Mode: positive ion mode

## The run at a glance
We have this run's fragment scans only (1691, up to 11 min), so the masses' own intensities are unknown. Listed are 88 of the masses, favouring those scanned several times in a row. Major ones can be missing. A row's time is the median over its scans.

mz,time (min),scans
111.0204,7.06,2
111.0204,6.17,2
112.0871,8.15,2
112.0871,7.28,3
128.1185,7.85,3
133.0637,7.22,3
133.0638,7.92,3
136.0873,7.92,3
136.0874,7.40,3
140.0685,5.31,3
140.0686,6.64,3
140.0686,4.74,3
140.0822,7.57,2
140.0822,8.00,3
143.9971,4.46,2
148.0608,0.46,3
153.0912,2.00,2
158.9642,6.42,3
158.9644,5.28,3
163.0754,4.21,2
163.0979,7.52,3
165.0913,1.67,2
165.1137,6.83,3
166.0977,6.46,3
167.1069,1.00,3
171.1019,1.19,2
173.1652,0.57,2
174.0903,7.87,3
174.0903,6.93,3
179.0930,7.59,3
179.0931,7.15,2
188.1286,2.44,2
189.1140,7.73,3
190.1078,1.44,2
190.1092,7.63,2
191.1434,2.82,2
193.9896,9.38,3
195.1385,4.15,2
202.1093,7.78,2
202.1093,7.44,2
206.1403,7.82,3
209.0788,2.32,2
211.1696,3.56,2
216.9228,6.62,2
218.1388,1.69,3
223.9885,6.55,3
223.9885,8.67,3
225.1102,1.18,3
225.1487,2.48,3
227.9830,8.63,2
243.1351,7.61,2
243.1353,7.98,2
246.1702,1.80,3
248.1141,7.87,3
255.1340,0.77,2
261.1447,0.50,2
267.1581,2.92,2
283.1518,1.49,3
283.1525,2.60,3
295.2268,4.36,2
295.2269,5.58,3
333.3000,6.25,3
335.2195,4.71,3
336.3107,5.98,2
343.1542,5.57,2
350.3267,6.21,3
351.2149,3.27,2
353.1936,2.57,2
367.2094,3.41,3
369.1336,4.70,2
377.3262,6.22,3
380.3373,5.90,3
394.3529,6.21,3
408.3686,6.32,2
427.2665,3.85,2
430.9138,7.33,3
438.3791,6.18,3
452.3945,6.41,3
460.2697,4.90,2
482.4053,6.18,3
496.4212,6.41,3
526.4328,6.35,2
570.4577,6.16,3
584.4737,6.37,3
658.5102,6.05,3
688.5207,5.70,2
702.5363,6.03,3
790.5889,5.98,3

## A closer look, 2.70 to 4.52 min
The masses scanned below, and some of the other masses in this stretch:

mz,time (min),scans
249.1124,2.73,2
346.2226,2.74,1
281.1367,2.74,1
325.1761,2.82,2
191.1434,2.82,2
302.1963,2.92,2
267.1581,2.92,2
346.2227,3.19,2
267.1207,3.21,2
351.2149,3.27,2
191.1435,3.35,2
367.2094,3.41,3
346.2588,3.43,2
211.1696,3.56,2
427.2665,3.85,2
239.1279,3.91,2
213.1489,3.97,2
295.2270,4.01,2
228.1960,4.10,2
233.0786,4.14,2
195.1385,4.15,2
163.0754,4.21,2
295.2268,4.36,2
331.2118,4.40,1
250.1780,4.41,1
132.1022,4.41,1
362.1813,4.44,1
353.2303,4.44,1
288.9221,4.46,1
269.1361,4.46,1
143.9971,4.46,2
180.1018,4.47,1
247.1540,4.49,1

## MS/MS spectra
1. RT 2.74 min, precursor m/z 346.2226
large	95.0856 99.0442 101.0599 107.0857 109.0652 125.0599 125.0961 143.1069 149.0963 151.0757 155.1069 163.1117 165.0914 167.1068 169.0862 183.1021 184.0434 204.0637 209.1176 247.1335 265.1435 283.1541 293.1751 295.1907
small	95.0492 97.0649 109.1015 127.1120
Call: C17H32NO6+; most likely C17H28O6 as [M+NH4]+. No structure assigned. Estimated probability 0.78.
Assigned peaks:
- 95.0492 C6H7O+
- 95.0856 C7H11+
- 97.0649 C6H9O+
- 99.0442 C5H7O2+
- 101.0599 C5H9O2+
- 107.0857 C8H11+
- 109.0652 C7H9O+
- 109.1015 C8H13+
- 125.0599 C7H9O2+
- 125.0961 C8H13O+
- 127.1120 C8H15O+
- 143.1069 C8H15O2+
- 149.0963 C10H13O+
- 151.0757 C9H11O2+
- 155.1069 C9H15O2+
- 163.1117 C11H15O+
- 165.0914 C10H13O2+
- 167.1068 C10H15O2+
- 169.0862 C9H13O3+
- 183.1021 C10H15O3+
- 247.1335 C15H19O3+
- 265.1435 C15H21O4+
- 283.1541 C15H23O5+
- 293.1751 C17H25O4+ (loss of 2 H2O + NH3)

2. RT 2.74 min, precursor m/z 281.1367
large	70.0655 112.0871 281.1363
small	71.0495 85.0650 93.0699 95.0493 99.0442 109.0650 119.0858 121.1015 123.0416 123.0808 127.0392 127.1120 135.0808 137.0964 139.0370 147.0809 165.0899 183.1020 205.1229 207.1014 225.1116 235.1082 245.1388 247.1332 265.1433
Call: Small ions: 112.0871 C5H10N3+, 99.0442 C5H7O2+, 70.0655 C4H8N+. Possible markers: 70.0655 (proline immonium).

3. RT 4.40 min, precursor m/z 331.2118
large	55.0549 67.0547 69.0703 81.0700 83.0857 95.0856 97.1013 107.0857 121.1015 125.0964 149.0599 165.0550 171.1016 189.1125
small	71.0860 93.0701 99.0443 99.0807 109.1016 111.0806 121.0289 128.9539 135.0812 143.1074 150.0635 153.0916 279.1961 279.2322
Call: C17H31O6+; most likely C17H30O6 as [M+H]+. No structure assigned. Estimated probability 0.72.
Assigned peaks:
- 55.0549 C4H7+
- 67.0547 C5H7+
- 69.0703 C5H9+
- 71.0860 C5H11+
- 81.0700 C6H9+
- 83.0857 C6H11+
- 93.0701 C7H9+
- 95.0856 C7H11+
- 97.1013 C7H13+
- 99.0443 C5H7O2+
- 99.0807 C6H11O+
- 107.0857 C8H11+
- 109.1016 C8H13+
- 111.0806 C7H11O+
- 121.0289 C7H5O2+
- 121.1015 C9H13+
- 125.0964 C8H13O+
- 135.0812 C9H11O+
- 143.1074 C8H15O2+
- 149.0599 C9H9O2+
- 153.0916 C9H13O2+
- 165.0550 C9H9O3+
- 171.1016 C9H15O3+
- 189.1125 C9H17O4+

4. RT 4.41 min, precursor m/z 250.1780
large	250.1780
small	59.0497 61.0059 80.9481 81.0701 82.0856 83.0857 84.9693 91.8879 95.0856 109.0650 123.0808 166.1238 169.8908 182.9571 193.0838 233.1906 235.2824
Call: Ion formula C13H25NNaO2+; adduct and structure open. Another ion of the same compound would help confirm this.

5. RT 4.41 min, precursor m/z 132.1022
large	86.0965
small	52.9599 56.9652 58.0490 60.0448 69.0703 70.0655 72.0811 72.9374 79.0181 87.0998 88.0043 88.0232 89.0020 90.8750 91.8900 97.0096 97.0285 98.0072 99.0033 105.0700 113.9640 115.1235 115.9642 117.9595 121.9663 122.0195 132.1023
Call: Tentatively Leucine, CC(C)CC(N)C(=O)O or a related isomer (C6H13NO2, [M+H]+). Estimated probability 0.66. Likely class: Carboxylic acids and derivatives.
Assigned peaks:
- 72.0811 C4H10N+ (loss of C2H4O2)
- 86.0965 C5H12N+ (loss of CH2O2)
- 132.1023 precursor

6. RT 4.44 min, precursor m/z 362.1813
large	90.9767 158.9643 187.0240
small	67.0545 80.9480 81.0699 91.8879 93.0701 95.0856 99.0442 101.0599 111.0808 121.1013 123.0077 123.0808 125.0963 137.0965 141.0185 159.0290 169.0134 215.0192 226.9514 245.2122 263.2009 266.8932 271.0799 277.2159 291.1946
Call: Ion formula probably C16H28NO8+. This spectrum alone may not be enough to confirm it. Much of the strong signal is not assigned to this ion.

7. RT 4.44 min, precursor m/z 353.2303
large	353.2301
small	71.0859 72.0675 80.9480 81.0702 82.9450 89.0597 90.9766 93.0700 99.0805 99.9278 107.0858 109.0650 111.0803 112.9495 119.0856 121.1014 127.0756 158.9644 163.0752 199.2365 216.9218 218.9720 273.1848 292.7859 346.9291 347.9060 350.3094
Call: Ion formula probably C18H34NaO5+. A better scan would help confirm this.

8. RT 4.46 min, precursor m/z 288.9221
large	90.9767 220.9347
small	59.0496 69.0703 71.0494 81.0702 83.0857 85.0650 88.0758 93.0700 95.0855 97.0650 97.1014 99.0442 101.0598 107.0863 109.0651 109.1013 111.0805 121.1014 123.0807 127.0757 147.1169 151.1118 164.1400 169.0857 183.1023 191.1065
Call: Reads as inorganic or metal-containing ion. A better scan would help confirm this. Estimated probability 0.78.

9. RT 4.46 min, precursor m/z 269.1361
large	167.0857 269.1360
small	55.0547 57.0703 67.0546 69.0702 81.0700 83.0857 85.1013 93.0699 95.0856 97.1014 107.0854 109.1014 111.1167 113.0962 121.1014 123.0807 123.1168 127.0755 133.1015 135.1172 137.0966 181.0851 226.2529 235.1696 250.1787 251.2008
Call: Ion formula probably C12H22NaO5+. Estimated probability 0.59.
Assigned peaks:
- 55.0547 C4H7+
- 57.0703 C4H9+
- 67.0546 C5H7+
- 69.0702 C5H9+
- 81.0700 C6H9+
- 83.0857 C6H11+
- 85.1013 C6H13+
- 93.0699 C7H9+
- 95.0856 C7H11+
- 97.1014 C7H13+
- 107.0854 C8H11+
- 109.1014 C8H13+
- 111.1167 C8H15+
- 113.0962 C7H13O+
- 121.1014 C9H13+
- 123.0807 C8H11O+
- 123.1168 C9H15+
- 127.0755 C7H11O2+
- 133.1015 C10H13+
- 135.1172 C10H15+
- 137.0966 C9H13O+
- 269.1360 precursor

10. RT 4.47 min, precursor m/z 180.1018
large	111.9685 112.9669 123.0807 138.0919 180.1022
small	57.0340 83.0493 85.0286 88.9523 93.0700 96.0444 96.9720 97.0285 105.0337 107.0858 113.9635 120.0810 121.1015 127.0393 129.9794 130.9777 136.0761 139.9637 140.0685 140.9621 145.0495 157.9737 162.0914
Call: Ion formula probably C10H14NO2+. Estimated probability 0.65.
Possible structures (probability):
- CC(=O)OCCc1cccc[n+]1C as [M]+ (in silico): 12%
- Xylylcarb, CNC(=O)Oc1ccc(C)c(C)c1 as [M+H]+: 4%
- other: 84%
Assigned peaks:
- 57.0340 C3H5O+
- 83.0493 C5H7O+ (loss of C5H7NO)
- 85.0286 C4H5O2+ (loss of C6H9N)
- 93.0700 C7H9+ (loss of C3H5NO2)
- 96.0444 C5H6NO+ (loss of C5H8O)
- 97.0285 C5H5O2+ (loss of C5H9N)
- 105.0337 C7H5O+ (loss of C3H9NO)
- 107.0858 C8H11+ (loss of C2H3NO2)
- 120.0810 C8H10N+ (loss of C2H4O2)
- 121.1015 C9H13+ (loss of CHNO2)
- 123.0807 C8H11O+ (loss of C2H3NO)
- 136.0761 C8H10NO+ (loss of C2H4O)
- 138.0919 C8H12NO+ (loss of C2H2O)
- 162.0914 C10H12NO+ (loss of H2O)
- 180.1022 precursor

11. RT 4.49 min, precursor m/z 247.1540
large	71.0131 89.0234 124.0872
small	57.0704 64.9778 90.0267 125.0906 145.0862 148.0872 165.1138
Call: [M+H]+ of C12H22O5; best candidate, uncertain: dibutyl (s)-malate, CCCCOC(=O)CC(O)C(=O)OCCCC. Estimated probability 0.67. Likely class: Hydroxy acids and derivatives.
Possible structures for C12H22O5 [M+H]+ (probability):
- dibutyl (s)-malate, CCCCOC(=O)CC(O)C(=O)OCCCC: 67%
- other: 33%
Assigned peaks:
- 57.0704 C4H9+
- 71.0131 C3H3O2+
- 89.0234 C3H5O3+
- 145.0862 C7H13O3+

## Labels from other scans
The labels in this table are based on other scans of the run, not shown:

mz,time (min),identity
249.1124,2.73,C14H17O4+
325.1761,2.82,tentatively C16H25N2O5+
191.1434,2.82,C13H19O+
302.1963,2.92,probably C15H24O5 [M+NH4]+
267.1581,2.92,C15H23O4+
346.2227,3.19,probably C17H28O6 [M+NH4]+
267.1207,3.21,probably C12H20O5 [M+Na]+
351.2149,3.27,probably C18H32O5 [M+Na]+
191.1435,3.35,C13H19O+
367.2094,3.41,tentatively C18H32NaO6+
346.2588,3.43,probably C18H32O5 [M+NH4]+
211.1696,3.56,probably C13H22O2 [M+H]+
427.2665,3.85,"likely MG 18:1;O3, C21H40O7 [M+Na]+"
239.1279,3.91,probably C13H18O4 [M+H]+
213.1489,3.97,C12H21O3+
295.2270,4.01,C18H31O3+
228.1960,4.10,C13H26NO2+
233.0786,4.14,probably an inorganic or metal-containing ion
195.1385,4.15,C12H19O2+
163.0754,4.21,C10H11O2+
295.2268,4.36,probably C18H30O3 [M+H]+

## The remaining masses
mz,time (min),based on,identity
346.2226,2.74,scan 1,probably C17H28O6 [M+NH4]+
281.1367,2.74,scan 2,no label
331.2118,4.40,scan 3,probably C17H30O6 [M+H]+
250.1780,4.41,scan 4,probably C13H25NNaO2+
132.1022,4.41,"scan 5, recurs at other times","tentatively Leucine or an isomer, C6H13NO2 [M+H]+ (perhaps background, or a peak's tail)"
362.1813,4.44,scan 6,tentatively C16H28NO8+ (the spectrum may be mixed)
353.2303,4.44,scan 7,tentatively C18H34NaO5+
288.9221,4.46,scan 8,probably an inorganic or metal-containing ion
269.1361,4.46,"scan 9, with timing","probably [M+Na]+ of the molecule that gives 247.1540 (tentatively dibutyl (s)-malate), usually a lab contaminant"
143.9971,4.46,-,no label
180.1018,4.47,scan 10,tentatively C10H14NO2+
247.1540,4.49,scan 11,"tentatively dibutyl (s)-malate, C12H22O5 [M+H]+, usually a lab contaminant"

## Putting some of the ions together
- At 4.49 min, 2 masses probably come from one molecule, tentatively dibutyl (s)-malate (C12H22O5), usually a lab contaminant: 247.1540 [M+H]+ and 269.1361 [M+Na]+.